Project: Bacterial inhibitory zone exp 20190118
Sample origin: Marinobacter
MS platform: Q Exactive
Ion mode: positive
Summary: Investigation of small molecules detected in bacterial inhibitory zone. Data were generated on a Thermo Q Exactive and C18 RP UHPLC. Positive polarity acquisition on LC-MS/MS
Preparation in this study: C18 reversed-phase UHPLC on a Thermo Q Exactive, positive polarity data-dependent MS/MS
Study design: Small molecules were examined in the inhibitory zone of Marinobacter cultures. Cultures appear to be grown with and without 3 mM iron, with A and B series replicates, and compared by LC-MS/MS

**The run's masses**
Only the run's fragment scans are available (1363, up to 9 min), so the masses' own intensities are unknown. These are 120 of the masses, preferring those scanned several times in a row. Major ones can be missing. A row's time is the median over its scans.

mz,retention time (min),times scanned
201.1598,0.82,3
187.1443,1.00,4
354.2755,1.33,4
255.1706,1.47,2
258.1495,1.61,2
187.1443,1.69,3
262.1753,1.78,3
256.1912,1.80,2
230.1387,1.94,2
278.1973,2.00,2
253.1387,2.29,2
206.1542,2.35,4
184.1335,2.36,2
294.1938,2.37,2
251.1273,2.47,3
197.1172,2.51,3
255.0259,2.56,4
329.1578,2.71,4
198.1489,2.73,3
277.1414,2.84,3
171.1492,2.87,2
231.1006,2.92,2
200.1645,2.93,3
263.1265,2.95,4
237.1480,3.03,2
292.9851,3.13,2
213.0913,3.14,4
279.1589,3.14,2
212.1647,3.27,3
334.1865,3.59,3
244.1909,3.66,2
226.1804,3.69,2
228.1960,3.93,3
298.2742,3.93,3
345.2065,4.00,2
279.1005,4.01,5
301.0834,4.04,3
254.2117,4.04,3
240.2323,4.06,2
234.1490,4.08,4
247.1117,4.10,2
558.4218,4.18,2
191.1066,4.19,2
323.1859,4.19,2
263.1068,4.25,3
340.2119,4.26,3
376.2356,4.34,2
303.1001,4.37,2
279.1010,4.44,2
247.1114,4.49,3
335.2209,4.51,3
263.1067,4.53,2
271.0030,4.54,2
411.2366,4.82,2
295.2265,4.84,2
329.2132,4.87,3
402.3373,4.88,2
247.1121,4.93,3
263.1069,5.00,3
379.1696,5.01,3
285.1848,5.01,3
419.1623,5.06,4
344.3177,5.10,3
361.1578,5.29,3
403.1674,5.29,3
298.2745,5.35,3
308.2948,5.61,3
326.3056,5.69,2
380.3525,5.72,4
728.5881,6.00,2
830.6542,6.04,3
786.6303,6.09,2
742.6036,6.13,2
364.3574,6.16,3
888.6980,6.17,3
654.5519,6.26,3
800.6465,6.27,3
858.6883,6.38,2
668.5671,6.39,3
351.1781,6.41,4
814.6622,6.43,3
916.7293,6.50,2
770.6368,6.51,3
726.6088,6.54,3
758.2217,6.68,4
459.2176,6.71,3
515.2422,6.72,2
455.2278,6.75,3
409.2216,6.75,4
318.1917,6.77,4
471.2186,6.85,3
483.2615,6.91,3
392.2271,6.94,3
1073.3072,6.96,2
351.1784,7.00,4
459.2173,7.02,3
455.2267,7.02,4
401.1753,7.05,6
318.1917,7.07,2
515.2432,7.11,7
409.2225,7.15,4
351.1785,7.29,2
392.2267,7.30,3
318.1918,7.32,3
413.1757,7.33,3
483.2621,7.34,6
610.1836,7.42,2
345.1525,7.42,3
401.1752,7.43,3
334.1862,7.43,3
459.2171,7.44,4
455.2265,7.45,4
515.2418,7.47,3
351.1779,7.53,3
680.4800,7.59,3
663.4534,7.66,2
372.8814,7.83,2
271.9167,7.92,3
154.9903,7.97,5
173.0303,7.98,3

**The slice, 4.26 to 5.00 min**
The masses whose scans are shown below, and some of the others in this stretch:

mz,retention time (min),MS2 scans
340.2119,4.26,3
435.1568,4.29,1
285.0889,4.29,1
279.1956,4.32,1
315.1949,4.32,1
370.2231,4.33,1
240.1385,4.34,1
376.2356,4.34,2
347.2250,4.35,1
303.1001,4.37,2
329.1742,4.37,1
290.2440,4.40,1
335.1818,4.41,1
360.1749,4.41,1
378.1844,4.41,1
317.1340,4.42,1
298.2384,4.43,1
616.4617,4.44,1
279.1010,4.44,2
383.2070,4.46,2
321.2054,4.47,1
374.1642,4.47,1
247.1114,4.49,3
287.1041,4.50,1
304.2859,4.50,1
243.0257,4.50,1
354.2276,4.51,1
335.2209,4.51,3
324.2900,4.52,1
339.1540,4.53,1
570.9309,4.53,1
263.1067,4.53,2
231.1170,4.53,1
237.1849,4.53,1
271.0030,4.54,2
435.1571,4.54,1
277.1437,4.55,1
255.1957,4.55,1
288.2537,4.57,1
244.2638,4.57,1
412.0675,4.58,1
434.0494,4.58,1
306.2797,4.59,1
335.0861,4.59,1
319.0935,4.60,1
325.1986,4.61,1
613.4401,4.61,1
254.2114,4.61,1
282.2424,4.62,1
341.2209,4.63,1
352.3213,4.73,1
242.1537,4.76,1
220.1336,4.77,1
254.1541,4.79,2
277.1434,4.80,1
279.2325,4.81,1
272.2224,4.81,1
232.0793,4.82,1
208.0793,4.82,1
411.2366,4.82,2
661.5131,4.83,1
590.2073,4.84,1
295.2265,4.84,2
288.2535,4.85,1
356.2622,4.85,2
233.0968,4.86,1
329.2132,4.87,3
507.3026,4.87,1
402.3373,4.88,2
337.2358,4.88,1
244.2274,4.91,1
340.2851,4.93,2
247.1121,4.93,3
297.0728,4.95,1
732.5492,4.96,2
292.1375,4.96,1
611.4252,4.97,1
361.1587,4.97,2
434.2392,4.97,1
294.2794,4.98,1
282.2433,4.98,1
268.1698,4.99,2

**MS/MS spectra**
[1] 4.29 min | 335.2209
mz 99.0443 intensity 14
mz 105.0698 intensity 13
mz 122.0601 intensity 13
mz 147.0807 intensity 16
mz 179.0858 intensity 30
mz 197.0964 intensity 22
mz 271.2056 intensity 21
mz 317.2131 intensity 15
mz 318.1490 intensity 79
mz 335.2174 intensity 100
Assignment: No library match. No formula scored well. Mass differences fit CH2O2 + H2O to 271.2056. Low-mass fragments fit 105.0698 C8H9+, 99.0443 C5H7O2+.

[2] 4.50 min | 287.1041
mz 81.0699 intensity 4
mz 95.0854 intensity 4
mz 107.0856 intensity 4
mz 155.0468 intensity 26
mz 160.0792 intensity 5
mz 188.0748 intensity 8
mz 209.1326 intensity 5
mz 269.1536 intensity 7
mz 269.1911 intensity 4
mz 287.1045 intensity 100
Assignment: The ion is C18H16NaO2+. This ion alone may not settle the call. Confidence 0.95.
Peak formulas, by exact mass:
- 81.0699 C6H9+
- 95.0854 C7H11+ loss of C11H5NaO2
- 107.0856 C8H11+ loss of C10H5NaO2
- 155.0468 C9H8NaO+ loss of C9H8O
- 287.1045 C18H16NaO2+ precursor

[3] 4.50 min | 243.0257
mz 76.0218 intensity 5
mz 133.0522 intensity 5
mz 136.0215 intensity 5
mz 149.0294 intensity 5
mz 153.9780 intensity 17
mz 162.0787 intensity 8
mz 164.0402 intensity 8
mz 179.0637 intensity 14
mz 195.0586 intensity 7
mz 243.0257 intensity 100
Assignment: Ion C9H11N2O2S2+, likely [M+H]+ of C9H10N2O2S2; structure open. Confidence 0.83.
Peak formulas, by exact mass:
- 76.0218 C2H6NS+ loss of C7H5NO2S
- 133.0522 C8H7NO+•
- 136.0215 C7H6NS+ loss of C2H5NO2S
- 149.0294 C8H7NS+•
- 153.9780 C6H4NS2+ loss of C3H7NO2
- 162.0787 C9H10N2O+•
- 164.0402 C8H8N2S+•
- 179.0637 C9H11N2S+ loss of O2S
- 195.0586 C9H11N2OS+ loss of OS
- 243.0257 C9H11N2O2S2+ precursor

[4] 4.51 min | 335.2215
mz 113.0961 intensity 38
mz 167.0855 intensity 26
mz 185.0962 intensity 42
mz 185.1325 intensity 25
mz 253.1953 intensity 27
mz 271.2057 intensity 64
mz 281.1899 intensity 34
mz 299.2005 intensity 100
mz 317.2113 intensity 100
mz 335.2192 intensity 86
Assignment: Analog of PGB1 (CCCCCC(O)C=CC1=C(CCCCCCC(=O)O)C(=O)CC1); mass difference -2.0157, -H2. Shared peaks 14, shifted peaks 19. Ion C20H31O4+, neutral C20H30O4. The formula is firmer than the structure.
Peak formulas, by exact mass:
- 167.0855 C13H11+
- 185.1325 C14H17+ loss of C6H14O4
- 253.1953 C19H25+
- 271.2057 C19H27O+ loss of CH2O2 + H2O
- 281.1899 C20H25O+ loss of 3 H2O
- 299.2005 C20H27O2+ loss of 2 H2O
- 317.2113 C20H29O3+ loss of H2O
- 335.2192 C20H31O4+ precursor

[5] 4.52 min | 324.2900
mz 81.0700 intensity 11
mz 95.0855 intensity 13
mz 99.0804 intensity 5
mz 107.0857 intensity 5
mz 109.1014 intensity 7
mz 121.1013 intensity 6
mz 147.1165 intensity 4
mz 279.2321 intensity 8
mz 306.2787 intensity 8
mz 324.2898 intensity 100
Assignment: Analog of FA 20:3; mass difference +17.0265, +H3N. (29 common, 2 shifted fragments) Ion formula C20H38NO2+. Treat the relationship as a lead only.
Peak formulas, by exact mass:
- 81.0700 C6H9+
- 95.0855 C7H11+
- 99.0804 C6H11O+
- 107.0857 C8H11+
- 109.1014 C8H13+
- 121.1013 C9H13+
- 147.1165 C11H15+
- 306.2787 C20H36NO+ loss of H2O
- 324.2898 C20H38NO2+ precursor

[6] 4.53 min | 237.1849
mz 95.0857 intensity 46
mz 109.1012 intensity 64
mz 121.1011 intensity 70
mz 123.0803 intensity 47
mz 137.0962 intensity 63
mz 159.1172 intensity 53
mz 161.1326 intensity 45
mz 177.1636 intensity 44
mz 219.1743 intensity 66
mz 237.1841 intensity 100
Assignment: The ion is C15H25O2+. Confidence 1.00.
Peak formulas, by exact mass:
- 95.0857 C7H11+ loss of C8H14O2
- 109.1012 C8H13+ loss of C7H12O2
- 121.1011 C9H13+ loss of C6H12O2
- 123.0803 C8H11O+ loss of C7H14O
- 137.0962 C9H13O+ loss of C6H12O
- 159.1172 C12H15+
- 161.1326 C12H17+ loss of C3H8O2
- 177.1636 C13H21+ loss of C2H4O2
- 219.1743 C15H23O+ loss of H2O
- 237.1841 C15H25O2+ precursor

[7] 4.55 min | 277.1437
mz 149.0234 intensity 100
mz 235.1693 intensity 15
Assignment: The ion is C16H21O4+. Confidence 1.00.
Peak formulas, by exact mass:
- 149.0234 C8H5O3+ loss of C8H16O

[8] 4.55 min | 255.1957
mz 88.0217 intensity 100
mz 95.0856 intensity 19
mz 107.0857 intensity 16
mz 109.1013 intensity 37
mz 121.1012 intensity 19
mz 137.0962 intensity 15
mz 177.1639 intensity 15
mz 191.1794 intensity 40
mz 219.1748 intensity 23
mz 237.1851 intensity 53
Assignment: The ion is C15H27O3+. Confidence 1.00.
Peak formulas, by exact mass:
- 95.0856 C7H11+ loss of C8H16O3
- 107.0857 C8H11+ loss of C7H16O3
- 109.1013 C8H13+ loss of C7H14O3
- 121.1012 C9H13+ loss of C6H14O3
- 137.0962 C9H13O+ loss of C6H14O2
- 177.1639 C13H21+ loss of C2H6O3
- 191.1794 C14H23+ loss of CH2O2 + H2O
- 219.1748 C15H23O+ loss of 2 H2O
- 237.1851 C15H25O2+ loss of H2O

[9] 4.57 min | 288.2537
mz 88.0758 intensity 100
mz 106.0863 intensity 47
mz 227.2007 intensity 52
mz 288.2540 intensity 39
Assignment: C16H33NO3, seen as [M+H]+. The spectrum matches Lauryl diethanolamide, CCCCCCCCCCCC(=O)N(CCO)CCO (MSI level 2). The spectrum does not place double bonds or branches. Belongs to Lipids and lipid-like molecules / Fatty Acyls.
Peak formulas, by exact mass:
- 88.0758 C4H10NO+
- 106.0863 C4H12NO2+ loss of C12H22O
- 227.2007 C14H27O2+ loss of C2H7NO
- 288.2540 C16H34NO3+ precursor

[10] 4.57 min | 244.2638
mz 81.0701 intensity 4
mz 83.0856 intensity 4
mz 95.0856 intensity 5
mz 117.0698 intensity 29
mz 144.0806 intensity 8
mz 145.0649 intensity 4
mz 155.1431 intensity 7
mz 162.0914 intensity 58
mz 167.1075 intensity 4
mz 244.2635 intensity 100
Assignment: Best ion formula, uncertain: C15H34NO+.

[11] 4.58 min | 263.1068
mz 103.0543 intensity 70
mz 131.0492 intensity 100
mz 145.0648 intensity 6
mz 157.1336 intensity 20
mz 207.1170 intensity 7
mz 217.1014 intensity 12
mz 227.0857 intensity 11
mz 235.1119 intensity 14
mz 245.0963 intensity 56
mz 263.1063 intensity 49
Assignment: The ion is C18H15O2+. Confidence 1.00.
Peak formulas, by exact mass:
- 103.0543 C8H7+ loss of C10H8O2
- 131.0492 C9H7O+ loss of C9H8O
- 145.0648 C10H9O+ loss of C8H6O
- 207.1170 C16H15+ loss of C2O2
- 217.1014 C17H13+ loss of CH2O2
- 227.0857 C18H11+ loss of 2 H2O
- 235.1119 C17H15O+ loss of CO
- 245.0963 C18H13O+ loss of H2O
- 263.1063 C18H15O2+ precursor

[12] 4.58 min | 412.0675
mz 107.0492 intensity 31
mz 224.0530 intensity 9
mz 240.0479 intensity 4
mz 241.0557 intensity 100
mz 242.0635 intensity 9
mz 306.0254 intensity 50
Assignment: Best ion formula, uncertain: C21H18NO4S2+. Confidence 0.62.
Peak formulas, by exact mass:
- 107.0492 C7H7O+
- 224.0530 C14H10NS+ loss of C7H8O4S
- 240.0479 C14H10NOS+ loss of C7H8O3S
- 241.0557 C14H11NOS+•
- 242.0635 C14H12NOS+ loss of C7H6O3S
- 306.0254 C14H12NO3S2+ loss of C7H6O

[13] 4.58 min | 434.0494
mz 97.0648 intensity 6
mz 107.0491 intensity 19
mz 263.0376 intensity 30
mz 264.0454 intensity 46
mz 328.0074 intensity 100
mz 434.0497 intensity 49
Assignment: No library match. Ranked ion formulas (unconfirmed): C14H16N3O11S+, score 0.20.

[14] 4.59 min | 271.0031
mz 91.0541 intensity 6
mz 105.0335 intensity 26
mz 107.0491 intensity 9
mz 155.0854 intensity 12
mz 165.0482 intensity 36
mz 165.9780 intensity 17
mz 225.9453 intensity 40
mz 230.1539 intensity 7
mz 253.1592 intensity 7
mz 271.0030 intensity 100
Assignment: Best ion formula, uncertain: C10H11N2OS3+. Confidence 0.56.
Peak formulas, by exact mass:
- 91.0541 C7H7+ loss of C3H4N2OS3
- 105.0335 C7H5O+ loss of C3H6N2S3
- 107.0491 C7H7O+ loss of C3H4N2S3
- 165.0482 C8H9N2S+ loss of C2H2OS2
- 165.9780 C7H4NS2+ loss of C3H7NOS
- 271.0030 C10H11N2OS3+ precursor

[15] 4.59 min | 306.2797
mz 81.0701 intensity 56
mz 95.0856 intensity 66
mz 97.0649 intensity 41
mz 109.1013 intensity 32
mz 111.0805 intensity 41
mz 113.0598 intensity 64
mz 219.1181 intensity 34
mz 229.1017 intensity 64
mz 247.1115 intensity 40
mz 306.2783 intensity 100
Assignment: Best ion formula, uncertain: C20H36NO+. Confidence 0.56.
Peak formulas, by exact mass:
- 81.0701 C6H9+
- 95.0856 C7H11+
- 97.0649 C6H9O+
- 109.1013 C8H13+ loss of C12H23NO
- 111.0805 C7H11O+ loss of C13H25N
- 306.2783 C20H36NO+ precursor

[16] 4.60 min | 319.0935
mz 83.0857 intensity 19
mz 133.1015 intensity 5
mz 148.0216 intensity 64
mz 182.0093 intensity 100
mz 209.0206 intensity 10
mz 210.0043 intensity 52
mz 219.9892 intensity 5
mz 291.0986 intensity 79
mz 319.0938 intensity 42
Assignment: Ion C16H19N2OS2+, likely [M+H]+ of C16H18N2OS2; structure open. Confidence 0.85.
Peak formulas, by exact mass:
- 83.0857 C6H11+
- 133.1015 C10H13+ loss of C6H6N2OS2
- 148.0216 C8H6NS+ loss of C8H13NOS
- 182.0093 C8H8NS2+ loss of C8H11NO
- 209.0206 C9H9N2S2+ loss of C7H10O
- 210.0043 C9H8NOS2+ loss of C7H11N
- 219.9892 C10H6NOS2+ loss of C6H13N
- 291.0986 C15H19N2S2+ loss of CO
- 319.0938 C16H19N2OS2+ precursor

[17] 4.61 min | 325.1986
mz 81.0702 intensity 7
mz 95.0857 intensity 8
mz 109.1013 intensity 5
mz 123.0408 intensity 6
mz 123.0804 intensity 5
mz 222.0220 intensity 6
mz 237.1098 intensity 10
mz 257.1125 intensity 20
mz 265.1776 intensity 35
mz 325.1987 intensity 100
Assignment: Best ion formula, uncertain: C16H30NaO5+. This ion alone may not settle the call. Confidence 0.61.
Peak formulas, by exact mass:
- 81.0702 C6H9+
- 95.0857 C7H11+
- 109.1013 C8H13+
- 123.0408 C5H8NaO2+
- 123.0804 C8H11O+
- 237.1098 C11H18NaO4+ loss of C5H12O
- 265.1776 C14H26NaO3+ loss of C2H4O2
- 325.1987 C16H30NaO5+ precursor

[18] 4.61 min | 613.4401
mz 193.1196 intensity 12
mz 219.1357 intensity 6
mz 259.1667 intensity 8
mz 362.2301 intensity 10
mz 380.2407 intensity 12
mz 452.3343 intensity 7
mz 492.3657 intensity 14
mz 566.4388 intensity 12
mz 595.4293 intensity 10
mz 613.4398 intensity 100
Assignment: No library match. No formula scored well. Mass differences fit H2O to 595.4293.

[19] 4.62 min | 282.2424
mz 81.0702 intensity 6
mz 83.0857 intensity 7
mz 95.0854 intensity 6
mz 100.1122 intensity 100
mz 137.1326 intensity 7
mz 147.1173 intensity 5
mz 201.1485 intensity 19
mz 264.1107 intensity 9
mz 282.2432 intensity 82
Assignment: Best ion formula, uncertain: C17H32NO2+. Confidence 0.85.
Peak formulas, by exact mass:
- 81.0702 C6H9+
- 83.0857 C6H11+ loss of C11H21NO2
- 95.0854 C7H11+ loss of C10H21NO2
- 100.1122 C6H14N+ loss of C11H18O2
- 137.1326 C10H17+ loss of C7H15NO2
- 147.1173 C11H15+
- 282.2432 C17H32NO2+ precursor

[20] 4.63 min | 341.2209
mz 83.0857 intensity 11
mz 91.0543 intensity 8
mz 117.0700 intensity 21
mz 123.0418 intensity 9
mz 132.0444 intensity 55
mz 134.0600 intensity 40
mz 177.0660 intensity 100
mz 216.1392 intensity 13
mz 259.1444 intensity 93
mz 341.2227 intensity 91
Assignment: Ion C21H29N2O2+, likely [M+H]+ of C21H28N2O2; structure open. Confidence 0.73.
Peak formulas, by exact mass:
- 83.0857 C6H11+
- 91.0543 C7H7+
- 117.0700 C9H9+
- 132.0444 C8H6NO+
- 134.0600 C8H8NO+
- 177.0660 C9H9N2O2+ loss of C12H20
- 216.1392 C14H18NO+ loss of C7H11NO
- 259.1444 C15H19N2O2+ loss of C6H10
- 341.2227 C21H29N2O2+ precursor

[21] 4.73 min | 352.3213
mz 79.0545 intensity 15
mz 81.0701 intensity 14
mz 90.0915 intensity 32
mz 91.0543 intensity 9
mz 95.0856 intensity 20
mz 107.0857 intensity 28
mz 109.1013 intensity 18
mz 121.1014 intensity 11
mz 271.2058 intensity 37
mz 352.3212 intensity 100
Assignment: Best ion formula, uncertain: C22H42NO2+. Confidence 0.82.
Peak formulas, by exact mass:
- 79.0545 C6H7+
- 81.0701 C6H9+
- 90.0915 C4H12NO+
- 91.0543 C7H7+
- 95.0856 C7H11+
- 107.0857 C8H11+
- 109.1013 C8H13+
- 121.1014 C9H13+
- 352.3212 C22H42NO2+ precursor

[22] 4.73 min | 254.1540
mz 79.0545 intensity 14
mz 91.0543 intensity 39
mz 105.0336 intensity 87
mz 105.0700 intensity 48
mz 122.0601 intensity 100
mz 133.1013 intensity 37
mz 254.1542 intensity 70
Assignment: [M+H]+ of C17H19NO; best candidate, uncertain: N-(2-methyl-1-phenylpropan-2-yl)benzamide, CC(C)(Cc1ccccc1)NC(=O)c1ccccc1. Confidence 0.61. Likely class: Benzene and substituted derivatives.
Peak formulas, by exact mass:
- 79.0545 C6H7+ loss of C11H13NO
- 91.0543 C7H7+ loss of C10H13NO
- 105.0336 C7H5O+ loss of C10H15N
- 105.0700 C8H9+ loss of C9H11NO
- 122.0601 C7H8NO+ loss of C10H12
- 133.1013 C10H13+ loss of C7H7NO
- 254.1542 C17H20NO+ precursor
Structure candidates for C17H19NO [M+H]+, most likely first:
- N-(2-methyl-1-phenylpropan-2-yl)benzamide, CC(C)(Cc1ccccc1)NC(=O)c1ccccc1 (0.61)
- other (0.39)

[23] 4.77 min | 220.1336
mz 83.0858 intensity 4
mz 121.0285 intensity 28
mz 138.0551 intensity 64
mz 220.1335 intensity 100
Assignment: Ion C13H18NO2+, likely [M+H]+ of C13H17NO2; structure open. Confidence 1.00.
Peak formulas, by exact mass:
- 83.0858 C6H11+ loss of C7H7NO2
- 121.0285 C7H5O2+ loss of C6H13N
- 138.0551 C7H8NO2+ loss of C6H10
- 220.1335 C13H18NO2+ precursor
Structure candidates for C13H17NO2 [M+H]+, most likely first:
- N-cyclohexyl-4-hydroxybenzamide, O=C(NC1CCCCC1)c1ccc(O)cc1 (0.09)
- N-cyclohexyl-2-hydroxybenzamide, O=C(NC1CCCCC1)c1ccccc1O (0.08)
- other (0.83)

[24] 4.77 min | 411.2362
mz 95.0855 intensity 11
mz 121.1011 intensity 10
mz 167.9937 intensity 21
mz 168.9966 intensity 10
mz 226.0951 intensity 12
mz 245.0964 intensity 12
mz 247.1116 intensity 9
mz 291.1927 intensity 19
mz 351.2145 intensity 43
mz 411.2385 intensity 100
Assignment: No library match. No formula scored well. Mass differences fit C2H4O2 to 351.2145. Low-mass fragments fit 121.1011 C9H13+, 95.0855 C7H11+.

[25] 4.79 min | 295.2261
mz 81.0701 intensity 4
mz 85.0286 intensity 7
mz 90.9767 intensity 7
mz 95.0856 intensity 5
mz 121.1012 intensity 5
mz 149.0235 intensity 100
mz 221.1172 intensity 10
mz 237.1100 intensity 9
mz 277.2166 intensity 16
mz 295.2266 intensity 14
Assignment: The ion is C18H31O3+.

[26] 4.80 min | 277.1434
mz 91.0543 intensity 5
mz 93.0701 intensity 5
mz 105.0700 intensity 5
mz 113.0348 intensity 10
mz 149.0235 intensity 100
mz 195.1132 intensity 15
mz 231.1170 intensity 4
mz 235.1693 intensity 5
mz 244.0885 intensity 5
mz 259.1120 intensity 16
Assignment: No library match. Ranked ion formulas (unconfirmed): C16H21O4+, score 0.17. Low-mass fragments fit 113.0348 C4H5N2O2+.

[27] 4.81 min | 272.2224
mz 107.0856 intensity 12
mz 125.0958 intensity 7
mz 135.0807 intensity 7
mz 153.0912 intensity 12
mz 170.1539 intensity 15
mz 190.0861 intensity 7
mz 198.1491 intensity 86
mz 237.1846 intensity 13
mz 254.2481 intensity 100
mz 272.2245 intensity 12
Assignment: Ion C15H30NO3+, likely [M+H]+ of C15H29NO3; structure open. Confidence 0.73.
Peak formulas, by exact mass:
- 107.0856 C8H11+
- 125.0958 C8H13O+ loss of C7H17NO2
- 135.0807 C9H11O+
- 170.1539 C10H20NO+ loss of C5H10O2
- 198.1491 C11H20NO2+ loss of C4H10O
- 237.1846 C15H25O2+ loss of H2O + NH3
- 272.2245 C15H30NO3+ precursor

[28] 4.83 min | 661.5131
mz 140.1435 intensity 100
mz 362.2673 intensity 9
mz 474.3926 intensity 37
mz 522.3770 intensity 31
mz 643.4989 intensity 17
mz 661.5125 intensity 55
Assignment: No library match. Ranked ion formulas (unconfirmed): C37H70N2NaO6+, score 0.09. Low-mass fragments fit 140.1435 C9H18N+.

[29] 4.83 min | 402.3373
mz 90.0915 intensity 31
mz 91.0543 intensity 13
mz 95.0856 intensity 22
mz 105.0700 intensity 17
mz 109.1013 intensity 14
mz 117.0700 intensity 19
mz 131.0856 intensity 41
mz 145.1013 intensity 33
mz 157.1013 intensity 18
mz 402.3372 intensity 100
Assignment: Ion C26H44NO2+, likely [M+H]+ of C26H43NO2; structure open. Confidence 0.72.
Peak formulas, by exact mass:
- 90.0915 C4H12NO+
- 91.0543 C7H7+
- 95.0856 C7H11+
- 105.0700 C8H9+
- 109.1013 C8H13+
- 117.0700 C9H9+
- 131.0856 C10H11+
- 145.1013 C11H13+
- 157.1013 C12H13+
- 402.3372 C26H44NO2+ precursor

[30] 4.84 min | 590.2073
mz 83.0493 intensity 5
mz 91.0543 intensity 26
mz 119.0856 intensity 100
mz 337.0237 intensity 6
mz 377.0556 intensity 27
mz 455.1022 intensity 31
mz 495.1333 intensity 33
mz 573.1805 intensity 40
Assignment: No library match. Ranked ion formulas (unconfirmed): C38H28N3O4+, score 0.29. Mass differences fit NH3 to 573.1805. Low-mass fragments fit 119.0856 C9H11+, 91.0543 C7H7+. Commonly read as 91.0543 (benzyl or tropylium), though other structures fit.

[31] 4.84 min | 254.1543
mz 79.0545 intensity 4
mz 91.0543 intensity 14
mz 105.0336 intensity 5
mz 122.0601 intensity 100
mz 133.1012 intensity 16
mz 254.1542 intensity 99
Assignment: The ion is C17H20NO+. Confidence 1.00. Likely class: Benzene and substituted derivatives.
Peak formulas, by exact mass:
- 79.0545 C6H7+ loss of C11H13NO
- 91.0543 C7H7+ loss of C10H13NO
- 105.0336 C7H5O+ loss of C10H15N
- 122.0601 C7H8NO+ loss of C10H12
- 133.1012 C10H13+ loss of C7H7NO
- 254.1542 C17H20NO+ precursor

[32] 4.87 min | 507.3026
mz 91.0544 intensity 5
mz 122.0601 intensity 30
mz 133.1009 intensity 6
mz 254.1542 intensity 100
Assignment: The ion at 254.1542 would be the monomer if this is a proton-bound dimer. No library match. Ranked ion formulas (unconfirmed): C22H43N4O9+, score 0.15. Low-mass fragments fit 133.1009 C10H13+, 91.0544 C7H7+.

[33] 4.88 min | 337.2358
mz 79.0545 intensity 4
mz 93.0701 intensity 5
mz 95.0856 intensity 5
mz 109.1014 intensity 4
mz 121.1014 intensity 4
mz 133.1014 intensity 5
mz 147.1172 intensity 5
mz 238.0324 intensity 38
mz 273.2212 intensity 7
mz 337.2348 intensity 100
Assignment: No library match. No formula scored well. Mass differences fit CH2O2 + H2O to 273.2212. Low-mass fragments fit 147.1172 C11H15+, 133.1014 C10H13+, 121.1014 C9H13+, 109.1014 C8H13+, 95.0856 C7H11+, 93.0701 C7H9+, 79.0545 C6H7+.

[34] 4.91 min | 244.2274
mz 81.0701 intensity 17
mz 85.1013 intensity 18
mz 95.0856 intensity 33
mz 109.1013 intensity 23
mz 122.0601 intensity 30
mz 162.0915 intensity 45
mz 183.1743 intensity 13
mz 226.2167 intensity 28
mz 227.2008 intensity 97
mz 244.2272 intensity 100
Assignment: Tentatively N-lauroylethanolamine, CCCCCCCCCCCC(=O)NCCO or a related isomer (C14H29NO2, [M+H]+). Confidence 0.70. Likely class: Organonitrogen compounds.
Peak formulas, by exact mass:
- 81.0701 C6H9+
- 85.1013 C6H13+ loss of C8H17NO2
- 95.0856 C7H11+
- 109.1013 C8H13+
- 183.1743 C12H23O+ loss of C2H7NO
- 226.2167 C14H28NO+ loss of H2O
- 227.2008 C14H27O2+ loss of NH3
- 244.2272 C14H30NO2+ precursor

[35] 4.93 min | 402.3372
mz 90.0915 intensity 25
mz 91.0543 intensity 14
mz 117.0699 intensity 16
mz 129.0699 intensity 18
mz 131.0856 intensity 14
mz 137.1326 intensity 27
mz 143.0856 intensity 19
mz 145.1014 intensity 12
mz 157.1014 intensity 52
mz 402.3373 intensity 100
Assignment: Ion C26H44NO2+, likely [M+H]+ of C26H43NO2; structure open. Confidence 0.72.
Peak formulas, by exact mass:
- 90.0915 C4H12NO+
- 91.0543 C7H7+
- 117.0699 C9H9+
- 129.0699 C10H9+
- 131.0856 C10H11+
- 137.1326 C10H17+
- 143.0856 C11H11+
- 145.1014 C11H13+
- 157.1014 C12H13+
- 402.3373 C26H44NO2+ precursor

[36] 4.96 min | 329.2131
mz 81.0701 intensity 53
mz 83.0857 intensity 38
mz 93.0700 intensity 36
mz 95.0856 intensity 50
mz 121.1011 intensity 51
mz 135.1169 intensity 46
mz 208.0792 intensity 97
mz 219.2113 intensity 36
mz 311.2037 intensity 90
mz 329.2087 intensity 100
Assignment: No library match. No formula scored well. Mass differences fit H2O to 311.2037. Low-mass fragments fit 135.1169 C10H15+, 121.1011 C9H13+, 95.0856 C7H11+, 93.0700 C7H9+, 83.0857 C6H11+, 81.0701 C6H9+.

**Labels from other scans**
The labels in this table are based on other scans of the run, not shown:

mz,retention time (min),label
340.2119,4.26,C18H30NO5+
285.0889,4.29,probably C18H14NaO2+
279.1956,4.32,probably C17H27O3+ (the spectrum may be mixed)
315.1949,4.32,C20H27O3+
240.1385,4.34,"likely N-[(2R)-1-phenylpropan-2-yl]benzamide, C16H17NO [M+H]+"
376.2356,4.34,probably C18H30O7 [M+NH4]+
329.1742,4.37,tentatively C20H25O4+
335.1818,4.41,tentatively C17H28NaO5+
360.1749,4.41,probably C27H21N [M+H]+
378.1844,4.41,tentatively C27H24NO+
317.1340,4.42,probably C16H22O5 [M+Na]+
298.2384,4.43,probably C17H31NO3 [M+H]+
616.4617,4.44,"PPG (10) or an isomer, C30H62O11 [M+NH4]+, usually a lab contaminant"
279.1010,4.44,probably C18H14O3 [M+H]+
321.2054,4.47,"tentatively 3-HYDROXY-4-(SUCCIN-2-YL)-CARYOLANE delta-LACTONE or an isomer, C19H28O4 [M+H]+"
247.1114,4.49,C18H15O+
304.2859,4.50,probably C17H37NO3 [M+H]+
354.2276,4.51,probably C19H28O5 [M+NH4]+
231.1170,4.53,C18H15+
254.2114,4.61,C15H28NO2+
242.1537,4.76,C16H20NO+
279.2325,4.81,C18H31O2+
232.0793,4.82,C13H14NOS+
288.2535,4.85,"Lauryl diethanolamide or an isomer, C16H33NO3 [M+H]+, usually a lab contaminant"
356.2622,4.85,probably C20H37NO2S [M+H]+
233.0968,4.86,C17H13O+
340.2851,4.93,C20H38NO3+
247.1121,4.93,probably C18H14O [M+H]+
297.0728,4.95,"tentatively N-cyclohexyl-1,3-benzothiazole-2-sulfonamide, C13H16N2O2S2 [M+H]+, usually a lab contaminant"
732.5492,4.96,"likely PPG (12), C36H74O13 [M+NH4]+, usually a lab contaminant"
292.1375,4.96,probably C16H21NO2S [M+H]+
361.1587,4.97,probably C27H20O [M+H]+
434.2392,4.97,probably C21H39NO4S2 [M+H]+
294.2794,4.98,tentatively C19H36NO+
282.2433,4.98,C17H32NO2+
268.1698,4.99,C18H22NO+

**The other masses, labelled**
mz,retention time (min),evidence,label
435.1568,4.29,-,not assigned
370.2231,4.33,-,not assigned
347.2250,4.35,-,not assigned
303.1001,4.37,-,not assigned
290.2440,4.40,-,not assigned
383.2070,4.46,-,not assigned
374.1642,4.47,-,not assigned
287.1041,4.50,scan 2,probably C18H16NaO2+
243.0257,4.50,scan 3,probably C9H10N2O2S2 [M+H]+
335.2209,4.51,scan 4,C20H31O4+
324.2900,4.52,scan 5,C20H38NO2+
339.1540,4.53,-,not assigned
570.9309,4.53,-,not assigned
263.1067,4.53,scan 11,C18H15O2+
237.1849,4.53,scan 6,C15H25O2+
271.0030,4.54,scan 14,tentatively C10H11N2OS3+
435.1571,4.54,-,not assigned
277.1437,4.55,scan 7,C16H21O4+
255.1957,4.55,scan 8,C15H27O3+
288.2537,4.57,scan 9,"putatively Lauryl diethanolamide or an isomer, C16H33NO3 [M+H]+, usually a lab contaminant"
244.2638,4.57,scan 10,tentatively C15H34NO+
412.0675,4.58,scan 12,tentatively C21H18NO4S2+
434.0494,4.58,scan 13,not assigned
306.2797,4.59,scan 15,tentatively C20H36NO+
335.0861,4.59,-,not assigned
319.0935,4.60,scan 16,probably C16H18N2OS2 [M+H]+
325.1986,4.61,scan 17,tentatively C16H30NaO5+
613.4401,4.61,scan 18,not assigned
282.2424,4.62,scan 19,tentatively C17H32NO2+
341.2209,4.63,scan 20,probably C21H28N2O2 [M+H]+
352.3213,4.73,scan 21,tentatively C22H42NO2+
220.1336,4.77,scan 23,probably C13H17NO2 [M+H]+
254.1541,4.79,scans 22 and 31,"tentatively N-(2-methyl-1-phenylpropan-2-yl)benzamide, C17H19NO [M+H]+"
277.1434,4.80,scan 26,not assigned
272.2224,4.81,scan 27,probably C15H29NO3 [M+H]+
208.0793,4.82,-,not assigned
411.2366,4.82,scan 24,not assigned
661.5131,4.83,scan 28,not assigned
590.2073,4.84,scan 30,not assigned
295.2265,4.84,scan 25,probably C18H31O3+
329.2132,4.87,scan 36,not assigned
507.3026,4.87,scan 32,not assigned
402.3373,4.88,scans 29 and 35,probably C26H43NO2 [M+H]+
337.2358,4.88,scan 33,not assigned
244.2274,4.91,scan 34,"tentatively N-lauroylethanolamine or an isomer, C14H29NO2 [M+H]+"
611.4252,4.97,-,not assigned